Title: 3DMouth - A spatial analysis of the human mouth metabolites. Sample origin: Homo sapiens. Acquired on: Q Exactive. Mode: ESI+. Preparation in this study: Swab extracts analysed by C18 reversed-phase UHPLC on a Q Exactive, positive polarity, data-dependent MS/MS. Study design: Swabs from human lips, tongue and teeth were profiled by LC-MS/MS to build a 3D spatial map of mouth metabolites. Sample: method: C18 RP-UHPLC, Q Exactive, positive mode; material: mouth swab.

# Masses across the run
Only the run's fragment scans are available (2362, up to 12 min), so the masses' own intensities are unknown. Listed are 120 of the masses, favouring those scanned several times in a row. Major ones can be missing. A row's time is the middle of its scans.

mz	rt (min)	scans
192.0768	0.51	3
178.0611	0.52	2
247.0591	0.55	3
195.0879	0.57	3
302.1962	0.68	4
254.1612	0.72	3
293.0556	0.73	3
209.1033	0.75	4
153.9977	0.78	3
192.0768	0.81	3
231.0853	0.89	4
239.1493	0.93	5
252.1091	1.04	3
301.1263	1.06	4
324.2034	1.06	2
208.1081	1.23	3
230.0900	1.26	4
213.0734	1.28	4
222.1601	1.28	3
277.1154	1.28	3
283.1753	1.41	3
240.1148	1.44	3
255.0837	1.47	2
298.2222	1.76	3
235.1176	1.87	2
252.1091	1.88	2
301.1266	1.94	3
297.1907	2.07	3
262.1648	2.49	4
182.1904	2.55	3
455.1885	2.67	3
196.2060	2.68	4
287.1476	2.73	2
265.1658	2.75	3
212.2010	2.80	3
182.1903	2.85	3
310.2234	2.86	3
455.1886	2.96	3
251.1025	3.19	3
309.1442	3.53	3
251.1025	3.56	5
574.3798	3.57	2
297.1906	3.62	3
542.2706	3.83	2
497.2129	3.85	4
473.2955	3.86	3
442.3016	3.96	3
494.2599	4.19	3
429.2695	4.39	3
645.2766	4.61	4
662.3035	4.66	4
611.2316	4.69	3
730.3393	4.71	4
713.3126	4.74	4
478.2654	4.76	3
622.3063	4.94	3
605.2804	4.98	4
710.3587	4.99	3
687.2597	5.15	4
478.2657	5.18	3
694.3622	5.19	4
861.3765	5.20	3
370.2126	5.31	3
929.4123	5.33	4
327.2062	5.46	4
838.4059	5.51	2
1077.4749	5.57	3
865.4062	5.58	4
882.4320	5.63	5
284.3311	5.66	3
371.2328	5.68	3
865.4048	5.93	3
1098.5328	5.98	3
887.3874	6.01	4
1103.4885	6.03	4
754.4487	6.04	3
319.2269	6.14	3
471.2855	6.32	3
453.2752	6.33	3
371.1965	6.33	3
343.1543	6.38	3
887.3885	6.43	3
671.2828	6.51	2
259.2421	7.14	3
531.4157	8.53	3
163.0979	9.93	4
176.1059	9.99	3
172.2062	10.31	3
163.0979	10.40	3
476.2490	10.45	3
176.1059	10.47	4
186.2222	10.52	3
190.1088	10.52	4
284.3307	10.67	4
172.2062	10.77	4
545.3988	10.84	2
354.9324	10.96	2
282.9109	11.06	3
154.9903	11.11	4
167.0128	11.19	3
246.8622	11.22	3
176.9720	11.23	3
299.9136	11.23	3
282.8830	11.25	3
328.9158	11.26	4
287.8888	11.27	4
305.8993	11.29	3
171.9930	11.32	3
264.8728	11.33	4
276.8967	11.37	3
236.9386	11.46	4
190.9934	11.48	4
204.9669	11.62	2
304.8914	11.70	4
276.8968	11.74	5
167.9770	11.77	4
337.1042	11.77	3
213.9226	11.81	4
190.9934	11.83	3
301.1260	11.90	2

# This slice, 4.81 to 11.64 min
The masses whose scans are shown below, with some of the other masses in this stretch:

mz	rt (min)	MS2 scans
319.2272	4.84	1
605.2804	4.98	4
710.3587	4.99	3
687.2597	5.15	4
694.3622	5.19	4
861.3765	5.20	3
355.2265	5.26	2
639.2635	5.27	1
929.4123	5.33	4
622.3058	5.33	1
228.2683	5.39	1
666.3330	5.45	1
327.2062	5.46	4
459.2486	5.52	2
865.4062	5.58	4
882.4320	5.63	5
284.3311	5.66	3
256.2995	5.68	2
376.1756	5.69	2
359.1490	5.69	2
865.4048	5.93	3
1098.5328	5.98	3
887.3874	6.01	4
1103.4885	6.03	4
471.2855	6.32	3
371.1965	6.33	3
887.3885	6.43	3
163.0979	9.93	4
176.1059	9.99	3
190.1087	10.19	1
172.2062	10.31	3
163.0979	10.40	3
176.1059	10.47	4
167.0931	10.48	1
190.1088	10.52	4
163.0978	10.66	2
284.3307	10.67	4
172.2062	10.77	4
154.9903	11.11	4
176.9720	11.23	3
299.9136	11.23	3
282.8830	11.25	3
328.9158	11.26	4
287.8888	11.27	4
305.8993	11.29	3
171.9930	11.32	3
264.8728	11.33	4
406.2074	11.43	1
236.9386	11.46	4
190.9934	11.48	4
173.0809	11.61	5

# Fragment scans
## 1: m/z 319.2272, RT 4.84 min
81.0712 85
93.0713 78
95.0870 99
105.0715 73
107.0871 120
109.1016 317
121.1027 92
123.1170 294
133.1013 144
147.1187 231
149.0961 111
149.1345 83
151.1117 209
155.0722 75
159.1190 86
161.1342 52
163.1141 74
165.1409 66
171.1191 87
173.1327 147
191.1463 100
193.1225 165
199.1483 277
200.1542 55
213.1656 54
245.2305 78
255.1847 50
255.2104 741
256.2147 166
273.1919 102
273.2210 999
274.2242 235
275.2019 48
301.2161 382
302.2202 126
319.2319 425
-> Composition C20H31O3+; not identified further. (p = 1.00) Likely class: Prenol lipids.

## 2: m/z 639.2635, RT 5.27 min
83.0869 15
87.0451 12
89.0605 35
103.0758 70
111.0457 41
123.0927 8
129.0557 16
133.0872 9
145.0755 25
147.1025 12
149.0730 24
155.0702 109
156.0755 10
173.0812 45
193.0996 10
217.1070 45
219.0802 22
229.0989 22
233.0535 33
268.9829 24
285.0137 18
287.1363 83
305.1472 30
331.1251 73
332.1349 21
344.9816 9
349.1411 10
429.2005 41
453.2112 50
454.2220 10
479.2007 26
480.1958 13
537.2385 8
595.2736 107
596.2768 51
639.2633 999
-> Level 4: C35H37F3N2O6 | [M+H]+.

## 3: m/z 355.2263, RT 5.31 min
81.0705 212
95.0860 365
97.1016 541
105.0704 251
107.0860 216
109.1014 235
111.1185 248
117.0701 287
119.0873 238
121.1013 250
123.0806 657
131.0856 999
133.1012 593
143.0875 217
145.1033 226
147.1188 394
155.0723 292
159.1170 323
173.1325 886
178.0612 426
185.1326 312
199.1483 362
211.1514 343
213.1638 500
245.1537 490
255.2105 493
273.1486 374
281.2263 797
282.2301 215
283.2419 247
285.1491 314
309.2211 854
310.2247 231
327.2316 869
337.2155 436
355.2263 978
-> Composition C23H31O3+; not identified further. (p = 0.99).
Candidates for C23H30O3 [M+H]+, with the chance of each:
- 0.10 CC(C)c1ccc2c(c1)CCC1C2(C)CCCC1(C)C1CC(=O)OC1=O (in silico)
- 0.90 none of these

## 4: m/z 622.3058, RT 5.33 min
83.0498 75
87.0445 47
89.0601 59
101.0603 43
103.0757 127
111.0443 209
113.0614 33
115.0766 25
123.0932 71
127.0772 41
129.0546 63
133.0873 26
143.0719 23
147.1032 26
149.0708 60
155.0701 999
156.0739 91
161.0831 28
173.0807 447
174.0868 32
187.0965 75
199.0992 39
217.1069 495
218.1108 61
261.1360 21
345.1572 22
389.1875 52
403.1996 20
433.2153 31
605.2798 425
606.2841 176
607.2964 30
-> Ion C28H48NO14+, likely [M+NH4]+ of C28H44O14; structure open. (p = 0.96) Likely class: Carboxylic acids and derivatives.

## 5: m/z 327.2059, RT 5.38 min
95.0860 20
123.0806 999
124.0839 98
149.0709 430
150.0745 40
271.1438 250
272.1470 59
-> Ion C20H27N2O2+, likely [M+H]+ of C20H26N2O2; structure open. (p = 0.97) Likely class: Benzene and substituted derivatives.

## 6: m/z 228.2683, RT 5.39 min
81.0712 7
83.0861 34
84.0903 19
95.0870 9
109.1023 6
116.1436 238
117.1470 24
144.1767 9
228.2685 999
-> Composition C15H34N+; not identified further. (p = 0.98) Likely class: Organonitrogen compounds.

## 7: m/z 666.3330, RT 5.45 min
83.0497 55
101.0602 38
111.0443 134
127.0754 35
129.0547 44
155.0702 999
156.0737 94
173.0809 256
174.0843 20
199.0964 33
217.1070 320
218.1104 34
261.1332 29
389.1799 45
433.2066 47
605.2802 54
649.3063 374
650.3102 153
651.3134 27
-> Ion C30H52NO15+, likely [M+NH4]+ of C30H48O15; structure open. (p = 0.96). Likely class: Carboxylic acids and derivatives.
Candidates for C30H48O15 [M+NH4]+, with the chance of each:
- 0.21 O=C1CCCCC(=O)OCCOCCOC(=O)CCCCC(=O)OCCOCCOC(=O)CCCCC(=O)OCCOCCO1 (in silico)
- 0.79 none of these

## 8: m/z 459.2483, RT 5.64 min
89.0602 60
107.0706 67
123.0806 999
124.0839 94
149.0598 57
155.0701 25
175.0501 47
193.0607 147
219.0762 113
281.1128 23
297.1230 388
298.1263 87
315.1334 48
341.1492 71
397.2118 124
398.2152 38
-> Ion C25H35N2O6+, likely [M+H]+ of C25H34N2O6; structure open. (p = 0.92)

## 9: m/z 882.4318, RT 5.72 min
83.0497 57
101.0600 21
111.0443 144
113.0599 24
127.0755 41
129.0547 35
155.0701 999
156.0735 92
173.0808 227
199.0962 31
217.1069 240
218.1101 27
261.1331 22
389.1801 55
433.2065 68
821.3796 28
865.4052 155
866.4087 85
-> Ion C40H68NO20+, likely [M+NH4]+ of C40H64O20; structure open. (p = 0.92)

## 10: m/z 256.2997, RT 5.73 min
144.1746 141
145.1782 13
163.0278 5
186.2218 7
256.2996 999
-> Composition C17H38N+; not identified further. (p = 1.00) Likely class: Organonitrogen compounds.

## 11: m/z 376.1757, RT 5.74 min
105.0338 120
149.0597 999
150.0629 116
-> Triethylene glycol dibenzoate, O=C(OCCOCCOCCOC(=O)c1ccccc1)c1ccccc1; C20H22O6, [M+NH4]+. No standard was run. (p = 0.97). Likely class: Benzene and substituted derivatives.
Candidates for C20H22O6 [M+NH4]+, with the chance of each:
- 0.97 Triethylene glycol dibenzoate, O=C(OCCOCCOCCOC(=O)c1ccccc1)c1ccccc1
- 0.03 none of these

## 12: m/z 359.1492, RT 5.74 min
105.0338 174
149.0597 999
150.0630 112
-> Elutes with scan 11, and the two masses fit one molecule, C20H22O6, as [M+NH4]+ there and [M+H]+ here. [M+H]+ of C20H22O6, probably Triethylene glycol dibenzoate, O=C(OCCOCCOCCOC(=O)c1ccccc1)c1ccccc1. (p = 0.89).
Candidates for C20H22O6 [M+H]+, with the chance of each:
- 0.89 Triethylene glycol dibenzoate, O=C(OCCOCCOCCOC(=O)c1ccccc1)c1ccccc1
- 0.11 none of these

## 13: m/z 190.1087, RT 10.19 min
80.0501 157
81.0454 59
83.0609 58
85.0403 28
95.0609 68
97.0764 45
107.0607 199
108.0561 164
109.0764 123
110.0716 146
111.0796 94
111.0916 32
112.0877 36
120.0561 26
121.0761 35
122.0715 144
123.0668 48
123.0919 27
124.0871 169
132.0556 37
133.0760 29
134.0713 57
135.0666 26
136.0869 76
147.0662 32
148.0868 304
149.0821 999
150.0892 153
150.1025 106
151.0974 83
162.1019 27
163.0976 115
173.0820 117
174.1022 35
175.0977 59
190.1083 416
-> Composition C9H12N5+; not identified further. (p = 0.97)

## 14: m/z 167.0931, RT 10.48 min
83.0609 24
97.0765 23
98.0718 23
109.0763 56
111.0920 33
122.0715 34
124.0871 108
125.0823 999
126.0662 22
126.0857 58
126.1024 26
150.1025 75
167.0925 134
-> Ion C7H11N4O+, likely [M+H]+ of C7H10N4O; structure open. (p = 0.95). Likely class: Organonitrogen compounds.
Candidates for C7H10N4O [M+H]+, with the chance of each:
- 0.06 CC(=O)Nc1nc(C)nc(C)n1 (in silico)
- 0.05 CC(=O)Nc1nnc(C)c(C)n1 (in silico)
- 0.04 N-[6-(methylamino)pyrimidin-4-yl]acetamide, CNc1cc(NC(C)=O)ncn1
- 0.85 none of these

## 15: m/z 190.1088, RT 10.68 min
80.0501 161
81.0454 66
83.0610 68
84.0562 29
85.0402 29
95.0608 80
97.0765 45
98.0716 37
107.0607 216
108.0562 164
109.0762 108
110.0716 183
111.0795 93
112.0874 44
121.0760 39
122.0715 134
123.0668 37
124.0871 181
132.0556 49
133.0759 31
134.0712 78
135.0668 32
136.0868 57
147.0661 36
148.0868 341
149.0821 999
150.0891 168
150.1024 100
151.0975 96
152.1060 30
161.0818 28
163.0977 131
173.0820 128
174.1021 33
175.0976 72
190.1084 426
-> Composition C9H12N5+; not identified further. (p = 0.97)

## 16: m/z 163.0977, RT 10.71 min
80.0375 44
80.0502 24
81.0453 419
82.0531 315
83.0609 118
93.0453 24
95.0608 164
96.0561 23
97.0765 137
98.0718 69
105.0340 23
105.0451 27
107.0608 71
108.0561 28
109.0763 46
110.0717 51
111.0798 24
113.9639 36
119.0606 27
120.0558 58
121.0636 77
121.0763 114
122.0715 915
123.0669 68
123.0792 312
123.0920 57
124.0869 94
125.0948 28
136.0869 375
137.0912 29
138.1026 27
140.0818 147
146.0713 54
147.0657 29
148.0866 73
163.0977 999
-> Composition C8H11N4+; not identified further. (p = 1.00)

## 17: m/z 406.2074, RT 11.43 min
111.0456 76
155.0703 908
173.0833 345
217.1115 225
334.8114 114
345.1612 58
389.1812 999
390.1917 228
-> Composition C18H32NO9+; not identified further. (p = 0.99) Likely class: Carboxylic acids and derivatives.

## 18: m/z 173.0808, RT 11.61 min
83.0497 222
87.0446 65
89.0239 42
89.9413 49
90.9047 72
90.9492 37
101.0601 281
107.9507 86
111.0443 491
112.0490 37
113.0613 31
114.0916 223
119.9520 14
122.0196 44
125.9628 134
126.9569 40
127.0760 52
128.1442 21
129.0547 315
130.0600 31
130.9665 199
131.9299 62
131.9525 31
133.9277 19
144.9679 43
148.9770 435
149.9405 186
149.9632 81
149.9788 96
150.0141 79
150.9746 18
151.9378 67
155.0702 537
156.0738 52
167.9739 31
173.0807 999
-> Composition C8H13O4+; not identified further. Possibly formed in the source. (p = 0.99)

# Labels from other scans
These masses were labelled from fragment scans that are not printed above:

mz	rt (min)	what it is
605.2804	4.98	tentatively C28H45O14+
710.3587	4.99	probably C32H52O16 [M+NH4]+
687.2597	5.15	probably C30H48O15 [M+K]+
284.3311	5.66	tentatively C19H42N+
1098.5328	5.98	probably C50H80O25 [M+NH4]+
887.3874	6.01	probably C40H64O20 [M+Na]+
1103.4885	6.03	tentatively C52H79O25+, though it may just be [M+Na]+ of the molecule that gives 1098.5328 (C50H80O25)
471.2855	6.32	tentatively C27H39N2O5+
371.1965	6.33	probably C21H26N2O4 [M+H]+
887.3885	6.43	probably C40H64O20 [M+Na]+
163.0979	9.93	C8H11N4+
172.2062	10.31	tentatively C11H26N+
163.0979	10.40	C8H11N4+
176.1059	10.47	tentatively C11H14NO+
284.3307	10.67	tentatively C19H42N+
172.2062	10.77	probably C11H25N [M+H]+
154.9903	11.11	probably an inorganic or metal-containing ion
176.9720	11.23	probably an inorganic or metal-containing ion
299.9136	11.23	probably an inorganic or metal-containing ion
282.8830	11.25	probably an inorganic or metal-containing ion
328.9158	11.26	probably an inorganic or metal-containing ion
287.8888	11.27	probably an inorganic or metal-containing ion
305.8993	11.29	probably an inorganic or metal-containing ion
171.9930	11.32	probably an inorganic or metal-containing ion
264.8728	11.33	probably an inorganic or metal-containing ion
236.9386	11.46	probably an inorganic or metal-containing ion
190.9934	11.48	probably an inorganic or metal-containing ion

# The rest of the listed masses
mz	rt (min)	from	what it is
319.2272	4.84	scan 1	C20H31O3+
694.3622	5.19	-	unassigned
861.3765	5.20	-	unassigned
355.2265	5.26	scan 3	C23H31O3+
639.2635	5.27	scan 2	probably C35H37F3N2O6 [M+H]+
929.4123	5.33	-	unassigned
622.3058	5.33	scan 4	probably C28H44O14 [M+NH4]+
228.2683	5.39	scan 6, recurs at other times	C15H34N+ (perhaps background, or a peak's tail)
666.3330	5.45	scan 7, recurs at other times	probably C30H48O15 [M+NH4]+ (perhaps background, or a peak's tail)
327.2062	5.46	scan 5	probably C20H26N2O2 [M+H]+
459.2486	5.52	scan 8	probably C25H34N2O6 [M+H]+
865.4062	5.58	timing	probably [M+H]+ of the molecule that gives 882.4320 (C40H64O20)
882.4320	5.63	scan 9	probably C40H64O20 [M+NH4]+
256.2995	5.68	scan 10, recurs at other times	C17H38N+ (perhaps background, or a peak's tail)
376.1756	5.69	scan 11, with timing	probably [M+NH4]+ of the molecule that gives 359.1490 (likely Triethylene glycol dibenzoate), usually a lab contaminant
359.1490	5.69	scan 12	likely Triethylene glycol dibenzoate, C20H22O6 [M+H]+, usually a lab contaminant
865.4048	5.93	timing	probably [M+H]+ of the molecule that gives 887.3874 (C40H64O20)
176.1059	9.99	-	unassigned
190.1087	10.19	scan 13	C9H12N5+
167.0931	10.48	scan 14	probably C7H10N4O [M+H]+
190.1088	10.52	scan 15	C9H12N5+
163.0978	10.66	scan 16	C8H11N4+
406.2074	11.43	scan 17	C18H32NO9+
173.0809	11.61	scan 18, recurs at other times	C8H13O4+ (perhaps background, or a peak's tail)

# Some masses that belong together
- At 5.63 min, 2 masses probably come from one molecule, C40H64O20: 882.4320 [M+NH4]+ and 865.4062 [M+H]+.
- At 5.69 min, 2 masses probably come from one molecule, likely Triethylene glycol dibenzoate (C20H22O6), usually a lab contaminant: 359.1490 [M+H]+ and 376.1756 [M+NH4]+.
- At 6.01 min, 2 masses probably come from one molecule, C40H64O20: 887.3874 [M+Na]+ and 865.4048 [M+H]+.